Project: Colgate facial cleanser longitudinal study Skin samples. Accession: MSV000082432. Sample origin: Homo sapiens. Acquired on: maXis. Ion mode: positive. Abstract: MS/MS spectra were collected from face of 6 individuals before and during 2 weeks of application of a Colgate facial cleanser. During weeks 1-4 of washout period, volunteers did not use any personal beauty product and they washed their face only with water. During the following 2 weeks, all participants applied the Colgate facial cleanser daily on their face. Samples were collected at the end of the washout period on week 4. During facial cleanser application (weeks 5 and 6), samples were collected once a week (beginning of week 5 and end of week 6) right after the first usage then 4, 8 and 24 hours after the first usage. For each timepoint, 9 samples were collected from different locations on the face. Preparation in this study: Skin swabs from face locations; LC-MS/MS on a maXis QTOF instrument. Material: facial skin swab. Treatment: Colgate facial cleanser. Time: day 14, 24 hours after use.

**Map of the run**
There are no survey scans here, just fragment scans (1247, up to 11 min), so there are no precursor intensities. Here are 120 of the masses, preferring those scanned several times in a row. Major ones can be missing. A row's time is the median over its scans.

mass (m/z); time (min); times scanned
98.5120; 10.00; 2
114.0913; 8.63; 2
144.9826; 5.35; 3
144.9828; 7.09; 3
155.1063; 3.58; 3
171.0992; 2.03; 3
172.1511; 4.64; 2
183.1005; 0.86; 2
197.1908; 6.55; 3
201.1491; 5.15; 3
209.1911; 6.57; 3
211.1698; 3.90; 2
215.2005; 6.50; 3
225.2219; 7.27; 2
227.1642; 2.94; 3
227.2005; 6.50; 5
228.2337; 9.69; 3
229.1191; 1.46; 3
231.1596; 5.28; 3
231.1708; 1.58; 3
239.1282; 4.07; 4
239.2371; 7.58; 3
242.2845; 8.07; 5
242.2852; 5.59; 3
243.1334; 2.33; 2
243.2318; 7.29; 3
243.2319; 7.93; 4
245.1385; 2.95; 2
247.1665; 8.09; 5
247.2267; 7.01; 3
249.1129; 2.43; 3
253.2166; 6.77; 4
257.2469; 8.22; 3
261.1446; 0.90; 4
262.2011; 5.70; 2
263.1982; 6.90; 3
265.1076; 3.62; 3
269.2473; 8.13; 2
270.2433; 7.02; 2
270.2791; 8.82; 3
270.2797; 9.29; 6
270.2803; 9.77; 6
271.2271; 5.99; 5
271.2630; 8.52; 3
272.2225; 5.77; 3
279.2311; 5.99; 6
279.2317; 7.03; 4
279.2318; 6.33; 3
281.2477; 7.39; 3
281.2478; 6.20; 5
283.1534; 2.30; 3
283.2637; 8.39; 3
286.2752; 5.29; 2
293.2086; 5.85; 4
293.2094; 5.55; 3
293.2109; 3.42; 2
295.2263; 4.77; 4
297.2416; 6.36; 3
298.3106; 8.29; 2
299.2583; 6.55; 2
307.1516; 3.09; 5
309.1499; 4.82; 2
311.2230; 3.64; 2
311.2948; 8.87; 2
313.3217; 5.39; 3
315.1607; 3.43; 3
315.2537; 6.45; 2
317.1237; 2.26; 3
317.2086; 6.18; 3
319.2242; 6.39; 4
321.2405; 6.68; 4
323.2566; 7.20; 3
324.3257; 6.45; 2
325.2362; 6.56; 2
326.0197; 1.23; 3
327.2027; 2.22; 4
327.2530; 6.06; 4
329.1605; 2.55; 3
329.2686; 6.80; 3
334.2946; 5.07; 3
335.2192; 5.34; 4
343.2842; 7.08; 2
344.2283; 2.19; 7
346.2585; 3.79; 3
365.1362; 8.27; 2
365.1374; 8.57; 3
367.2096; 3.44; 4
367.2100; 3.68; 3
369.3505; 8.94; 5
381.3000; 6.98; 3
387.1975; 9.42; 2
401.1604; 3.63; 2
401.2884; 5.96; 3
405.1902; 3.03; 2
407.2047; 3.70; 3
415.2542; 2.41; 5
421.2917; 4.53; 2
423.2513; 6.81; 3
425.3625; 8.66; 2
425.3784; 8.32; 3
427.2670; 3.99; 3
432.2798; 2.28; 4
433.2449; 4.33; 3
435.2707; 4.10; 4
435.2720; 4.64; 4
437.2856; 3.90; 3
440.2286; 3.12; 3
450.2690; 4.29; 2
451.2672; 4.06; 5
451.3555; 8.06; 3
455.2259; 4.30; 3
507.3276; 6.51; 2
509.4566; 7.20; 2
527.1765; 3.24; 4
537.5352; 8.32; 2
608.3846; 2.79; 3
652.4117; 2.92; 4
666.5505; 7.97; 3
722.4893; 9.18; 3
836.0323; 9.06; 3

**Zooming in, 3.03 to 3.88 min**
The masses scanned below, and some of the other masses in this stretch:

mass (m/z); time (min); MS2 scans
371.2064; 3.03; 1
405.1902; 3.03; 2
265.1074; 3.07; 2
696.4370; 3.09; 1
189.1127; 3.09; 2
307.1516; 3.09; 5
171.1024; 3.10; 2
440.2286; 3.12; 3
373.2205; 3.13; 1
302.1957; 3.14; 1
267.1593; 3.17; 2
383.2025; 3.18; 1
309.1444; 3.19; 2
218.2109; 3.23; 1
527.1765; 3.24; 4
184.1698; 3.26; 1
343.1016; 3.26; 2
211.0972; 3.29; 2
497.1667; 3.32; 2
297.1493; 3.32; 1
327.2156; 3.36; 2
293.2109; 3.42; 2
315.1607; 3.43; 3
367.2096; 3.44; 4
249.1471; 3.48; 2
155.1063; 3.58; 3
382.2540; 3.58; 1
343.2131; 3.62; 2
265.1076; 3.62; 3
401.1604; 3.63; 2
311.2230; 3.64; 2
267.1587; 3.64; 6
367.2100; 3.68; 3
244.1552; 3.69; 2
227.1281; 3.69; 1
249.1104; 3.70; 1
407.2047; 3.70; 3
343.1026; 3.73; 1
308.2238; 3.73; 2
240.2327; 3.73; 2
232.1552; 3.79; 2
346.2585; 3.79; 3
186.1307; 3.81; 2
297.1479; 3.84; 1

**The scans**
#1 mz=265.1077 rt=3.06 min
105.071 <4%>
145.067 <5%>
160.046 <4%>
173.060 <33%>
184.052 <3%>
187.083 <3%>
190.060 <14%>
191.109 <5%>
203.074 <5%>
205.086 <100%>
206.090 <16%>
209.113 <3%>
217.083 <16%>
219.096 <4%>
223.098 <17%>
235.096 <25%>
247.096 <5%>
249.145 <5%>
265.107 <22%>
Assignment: Composition C14H17O5+; not identified further. This scan alone may not settle the call. (p = 0.97).
Assigned peaks:
- 105.071: C8H9+
- 173.060: C11H9O2+ (loss of C3H8O3)
- 205.086: C12H13O3+ (loss of C2H4O2)
- 223.098: C12H15O4+ (loss of C2H2O)
- 235.096: C13H15O4+ (loss of CH2O)
- 247.096: C14H15O4+ (loss of H2O)
- 265.107: C14H17O5+ precursor

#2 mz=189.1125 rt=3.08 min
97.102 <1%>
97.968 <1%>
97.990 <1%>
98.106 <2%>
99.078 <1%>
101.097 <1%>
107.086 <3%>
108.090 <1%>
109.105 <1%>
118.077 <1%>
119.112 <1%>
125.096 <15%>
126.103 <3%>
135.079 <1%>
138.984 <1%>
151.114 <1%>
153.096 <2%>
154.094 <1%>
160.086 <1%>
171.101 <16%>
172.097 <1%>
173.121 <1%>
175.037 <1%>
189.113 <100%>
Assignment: Tentatively Azelaic acid, O=C(O)CCCCCCCC(=O)O (C9H16O4, [M+H]+). This scan alone may not settle the call. (p = 0.66).
Assigned peaks:
- 97.102: C7H13+ (loss of C2H4O4)
- 101.097: C6H13O+ (loss of C3H4O3)
- 107.086: C8H11+
- 125.096: C8H13O+ (loss of CH2O2 + H2O)
- 171.101: C9H15O3+ (loss of H2O)
- 189.113: C9H17O4+ precursor
Chance of each structure for C9H16O4 [M+H]+:
- Azelaic acid, O=C(O)CCCCCCCC(=O)O: 0.66
- other: 0.34

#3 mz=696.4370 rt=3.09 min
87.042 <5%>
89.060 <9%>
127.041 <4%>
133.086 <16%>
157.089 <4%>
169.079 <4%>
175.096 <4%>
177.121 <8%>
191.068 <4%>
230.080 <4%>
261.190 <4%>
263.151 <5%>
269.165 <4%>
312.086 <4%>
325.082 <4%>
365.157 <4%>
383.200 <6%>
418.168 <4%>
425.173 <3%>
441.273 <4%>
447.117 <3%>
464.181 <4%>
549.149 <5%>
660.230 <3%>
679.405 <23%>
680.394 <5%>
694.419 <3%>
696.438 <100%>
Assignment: Ion formula probably C30H66NO16+. This scan alone may not settle the call.

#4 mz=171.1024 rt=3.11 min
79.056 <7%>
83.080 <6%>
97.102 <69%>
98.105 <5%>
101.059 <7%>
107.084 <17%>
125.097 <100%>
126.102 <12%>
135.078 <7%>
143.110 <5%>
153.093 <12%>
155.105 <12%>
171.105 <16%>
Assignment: Appears at about the same time as scan 2, and together they fit one molecule, C9H16O4, as [M+H]+ there and [M+H-H2O]+ here. So this ion is probably C9H15O3+.
Assigned peaks:
- 97.102: C7H13+ (loss of C2H2O3)
- 101.059: C5H9O2+ (loss of C4H6O)
- 125.097: C8H13O+ (loss of CH2O2)

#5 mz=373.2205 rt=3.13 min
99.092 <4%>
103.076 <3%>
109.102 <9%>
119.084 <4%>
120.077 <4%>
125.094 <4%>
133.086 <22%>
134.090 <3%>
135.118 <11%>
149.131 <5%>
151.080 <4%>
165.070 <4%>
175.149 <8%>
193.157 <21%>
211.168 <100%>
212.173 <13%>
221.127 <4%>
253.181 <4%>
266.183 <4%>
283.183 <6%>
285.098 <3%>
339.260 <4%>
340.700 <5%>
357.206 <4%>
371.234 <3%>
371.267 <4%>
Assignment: Ion C19H33O7+, likely [M+H]+ of C19H32O7; structure open. This scan alone may not settle the call. (p = 0.90).
Assigned peaks:
- 109.102: C8H13+
- 133.086: C6H13O3+
- 135.118: C10H15+
- 175.149: C13H19+
- 211.168: C13H23O2+

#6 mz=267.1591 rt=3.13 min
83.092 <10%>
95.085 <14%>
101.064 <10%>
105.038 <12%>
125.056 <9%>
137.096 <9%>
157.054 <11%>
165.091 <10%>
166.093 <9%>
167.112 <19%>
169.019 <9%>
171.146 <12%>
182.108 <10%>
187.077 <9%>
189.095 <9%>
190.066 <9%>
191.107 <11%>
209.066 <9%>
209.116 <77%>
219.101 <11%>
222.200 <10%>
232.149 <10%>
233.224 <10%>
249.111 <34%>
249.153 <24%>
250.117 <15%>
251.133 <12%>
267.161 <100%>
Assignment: Ion C15H23O4+, likely [M+H]+ of C15H22O4; structure open.

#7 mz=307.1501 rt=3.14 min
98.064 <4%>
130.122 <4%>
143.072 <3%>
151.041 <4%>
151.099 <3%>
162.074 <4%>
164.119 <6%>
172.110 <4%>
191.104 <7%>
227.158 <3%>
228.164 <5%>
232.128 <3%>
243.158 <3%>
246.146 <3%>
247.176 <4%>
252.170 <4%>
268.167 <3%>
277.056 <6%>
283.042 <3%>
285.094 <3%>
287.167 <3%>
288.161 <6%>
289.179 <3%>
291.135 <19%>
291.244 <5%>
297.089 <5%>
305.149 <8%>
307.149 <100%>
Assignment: Ion formula probably C15H24NaO5+. This scan alone may not settle the call.

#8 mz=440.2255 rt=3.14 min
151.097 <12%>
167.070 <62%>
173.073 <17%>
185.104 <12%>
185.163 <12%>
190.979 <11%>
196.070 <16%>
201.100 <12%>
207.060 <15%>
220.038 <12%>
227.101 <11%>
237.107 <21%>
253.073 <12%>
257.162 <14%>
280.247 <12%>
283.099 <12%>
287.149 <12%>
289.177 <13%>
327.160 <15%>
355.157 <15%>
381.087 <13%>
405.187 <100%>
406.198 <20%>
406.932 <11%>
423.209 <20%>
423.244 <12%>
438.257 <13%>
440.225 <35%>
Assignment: Composition C22H34NO8+; not identified further. This scan alone may not settle the call.

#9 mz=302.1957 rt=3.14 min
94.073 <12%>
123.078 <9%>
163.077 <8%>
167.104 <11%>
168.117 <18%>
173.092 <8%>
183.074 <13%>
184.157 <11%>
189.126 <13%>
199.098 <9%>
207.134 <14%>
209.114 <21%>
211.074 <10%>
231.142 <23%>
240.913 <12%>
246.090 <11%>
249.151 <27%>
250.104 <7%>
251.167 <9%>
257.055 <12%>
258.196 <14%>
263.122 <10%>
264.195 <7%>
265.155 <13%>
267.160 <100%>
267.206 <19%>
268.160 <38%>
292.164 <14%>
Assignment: Composition C15H28NO5+; not identified further. Much of the strong signal is not assigned to this ion.

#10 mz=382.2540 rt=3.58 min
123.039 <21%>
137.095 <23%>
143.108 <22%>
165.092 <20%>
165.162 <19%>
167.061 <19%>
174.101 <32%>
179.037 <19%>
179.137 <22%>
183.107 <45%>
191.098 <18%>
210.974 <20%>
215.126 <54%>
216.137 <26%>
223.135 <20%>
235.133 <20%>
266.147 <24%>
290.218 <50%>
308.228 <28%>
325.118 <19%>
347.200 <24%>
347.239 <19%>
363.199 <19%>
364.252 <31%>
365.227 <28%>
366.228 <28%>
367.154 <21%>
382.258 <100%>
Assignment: Mass differences fit NH3 to 365.227.

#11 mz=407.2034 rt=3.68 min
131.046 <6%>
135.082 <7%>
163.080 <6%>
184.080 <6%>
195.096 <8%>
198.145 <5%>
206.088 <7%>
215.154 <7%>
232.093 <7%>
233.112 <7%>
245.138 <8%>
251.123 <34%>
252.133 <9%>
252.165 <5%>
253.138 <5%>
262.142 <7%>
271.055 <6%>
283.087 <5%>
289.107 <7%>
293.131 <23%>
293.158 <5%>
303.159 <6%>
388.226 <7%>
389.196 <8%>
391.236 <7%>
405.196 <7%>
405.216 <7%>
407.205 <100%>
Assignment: Ion formula probably C22H31O7+. This scan alone may not settle the call.

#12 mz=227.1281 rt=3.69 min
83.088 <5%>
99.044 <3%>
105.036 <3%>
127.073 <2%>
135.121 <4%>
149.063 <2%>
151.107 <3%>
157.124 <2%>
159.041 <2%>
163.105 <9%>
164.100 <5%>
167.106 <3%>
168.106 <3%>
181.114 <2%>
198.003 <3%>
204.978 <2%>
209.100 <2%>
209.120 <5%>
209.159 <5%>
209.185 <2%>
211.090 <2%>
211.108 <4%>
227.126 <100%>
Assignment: Composition C12H19O4+; not identified further. This scan alone may not settle the call.

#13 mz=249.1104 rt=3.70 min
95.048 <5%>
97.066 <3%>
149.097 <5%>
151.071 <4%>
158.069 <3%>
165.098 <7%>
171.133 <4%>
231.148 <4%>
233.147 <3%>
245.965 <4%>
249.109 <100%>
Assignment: Ion formula probably C12H18NaO4+. This scan alone may not settle the call.

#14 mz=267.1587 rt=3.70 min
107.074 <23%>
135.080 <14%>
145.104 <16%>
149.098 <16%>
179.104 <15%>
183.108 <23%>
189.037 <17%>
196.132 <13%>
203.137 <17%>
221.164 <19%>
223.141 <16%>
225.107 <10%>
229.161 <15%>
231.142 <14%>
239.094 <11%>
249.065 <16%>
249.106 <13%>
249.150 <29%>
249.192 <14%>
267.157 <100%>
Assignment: Ion formula probably C15H23O4+.

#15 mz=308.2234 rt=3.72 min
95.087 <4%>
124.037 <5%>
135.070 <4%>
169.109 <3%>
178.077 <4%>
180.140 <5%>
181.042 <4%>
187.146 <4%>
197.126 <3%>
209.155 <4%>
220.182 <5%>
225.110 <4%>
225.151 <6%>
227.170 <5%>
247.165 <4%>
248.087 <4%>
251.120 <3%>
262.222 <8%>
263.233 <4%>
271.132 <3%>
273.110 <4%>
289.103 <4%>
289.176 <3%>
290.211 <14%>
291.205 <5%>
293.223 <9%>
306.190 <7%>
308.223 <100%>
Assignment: Composition C18H30NO3+; not identified further. This scan alone may not settle the call.

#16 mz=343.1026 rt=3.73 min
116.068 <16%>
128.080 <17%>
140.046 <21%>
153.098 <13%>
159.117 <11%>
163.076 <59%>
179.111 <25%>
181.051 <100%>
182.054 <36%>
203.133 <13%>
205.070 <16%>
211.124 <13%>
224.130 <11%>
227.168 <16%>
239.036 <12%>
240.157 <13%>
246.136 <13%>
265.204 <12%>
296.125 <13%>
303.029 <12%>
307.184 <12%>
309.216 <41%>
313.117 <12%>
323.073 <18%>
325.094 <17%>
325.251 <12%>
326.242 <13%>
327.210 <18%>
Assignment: Mass differences fit H2O to 325.094, C6H10O5 to 181.051. Fragments with one fitting formula: 159.117 C12H15+.

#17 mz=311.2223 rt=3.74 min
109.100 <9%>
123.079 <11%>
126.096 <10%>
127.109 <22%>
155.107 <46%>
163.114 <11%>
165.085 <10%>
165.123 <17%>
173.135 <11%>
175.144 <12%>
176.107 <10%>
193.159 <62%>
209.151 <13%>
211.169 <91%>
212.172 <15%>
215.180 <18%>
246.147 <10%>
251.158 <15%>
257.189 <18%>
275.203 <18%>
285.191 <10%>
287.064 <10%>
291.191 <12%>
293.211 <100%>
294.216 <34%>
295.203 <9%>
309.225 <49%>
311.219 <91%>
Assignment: Ion formula probably C18H31O4+. (p = 0.82).
Assigned peaks:
- 109.100: C8H13+
- 155.107: C9H15O2+
- 193.159: C13H21O+
- 211.169: C13H23O2+
- 215.180: C16H23+
- 257.189: C18H25O+ (loss of 3 H2O)
- 293.211: C18H29O3+ (loss of H2O)
- 311.219: C18H31O4+ precursor

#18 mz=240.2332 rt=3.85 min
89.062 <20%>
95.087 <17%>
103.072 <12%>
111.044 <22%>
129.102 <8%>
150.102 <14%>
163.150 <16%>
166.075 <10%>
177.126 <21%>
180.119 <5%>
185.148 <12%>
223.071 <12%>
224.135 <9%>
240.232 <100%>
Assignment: Ion formula probably C15H30NO+. May be an in-source fragment.

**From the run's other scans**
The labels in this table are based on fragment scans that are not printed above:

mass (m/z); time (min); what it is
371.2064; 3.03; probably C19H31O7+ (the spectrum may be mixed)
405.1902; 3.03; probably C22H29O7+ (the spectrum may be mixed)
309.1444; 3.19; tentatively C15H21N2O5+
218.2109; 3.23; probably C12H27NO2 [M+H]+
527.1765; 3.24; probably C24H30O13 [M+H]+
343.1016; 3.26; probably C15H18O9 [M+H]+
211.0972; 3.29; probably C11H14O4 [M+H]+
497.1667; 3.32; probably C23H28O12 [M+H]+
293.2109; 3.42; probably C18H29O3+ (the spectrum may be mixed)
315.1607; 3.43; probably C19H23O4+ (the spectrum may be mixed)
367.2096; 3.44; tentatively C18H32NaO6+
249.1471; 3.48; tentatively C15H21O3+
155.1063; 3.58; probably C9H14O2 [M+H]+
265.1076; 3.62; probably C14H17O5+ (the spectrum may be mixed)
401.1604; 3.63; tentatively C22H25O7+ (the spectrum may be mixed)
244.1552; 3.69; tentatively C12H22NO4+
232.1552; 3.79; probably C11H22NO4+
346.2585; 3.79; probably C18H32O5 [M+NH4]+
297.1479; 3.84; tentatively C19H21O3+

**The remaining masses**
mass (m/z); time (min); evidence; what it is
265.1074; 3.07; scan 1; probably C14H17O5+
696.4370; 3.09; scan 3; tentatively C30H66NO16+, in a PEG-type series, so probably a contaminant
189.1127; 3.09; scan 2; tentatively Azelaic acid, C9H16O4 [M+H]+
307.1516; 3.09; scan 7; tentatively C15H24NaO5+
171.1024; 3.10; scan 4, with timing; probably [M+H-H2O]+ of the molecule that gives 189.1127 (tentatively Azelaic acid)
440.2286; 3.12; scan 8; probably C22H34NO8+
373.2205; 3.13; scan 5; probably C19H32O7 [M+H]+
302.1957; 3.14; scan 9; probably C15H28NO5+ (the spectrum may be mixed)
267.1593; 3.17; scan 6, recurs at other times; probably C15H22O4 [M+H]+ (perhaps background, or a peak's tail)
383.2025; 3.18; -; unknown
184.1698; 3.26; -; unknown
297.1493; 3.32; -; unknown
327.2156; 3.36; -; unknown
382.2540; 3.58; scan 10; unknown
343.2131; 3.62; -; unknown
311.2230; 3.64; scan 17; tentatively C18H31O4+
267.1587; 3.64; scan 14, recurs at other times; tentatively C15H23O4+ (perhaps background, or a peak's tail)
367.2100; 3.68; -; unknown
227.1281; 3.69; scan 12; probably C12H19O4+
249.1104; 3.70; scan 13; tentatively C12H18NaO4+
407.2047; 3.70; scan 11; tentatively C22H31O7+
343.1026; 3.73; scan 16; unknown
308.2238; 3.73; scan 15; probably C18H30NO3+
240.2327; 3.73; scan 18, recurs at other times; tentatively C15H30NO+ (perhaps background, or a peak's tail)
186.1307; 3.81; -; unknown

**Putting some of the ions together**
- At 3.09 min, 2 masses probably come from one molecule, tentatively Azelaic acid (C9H16O4): 189.1127 [M+H]+ and 171.1024 [M+H-H2O]+.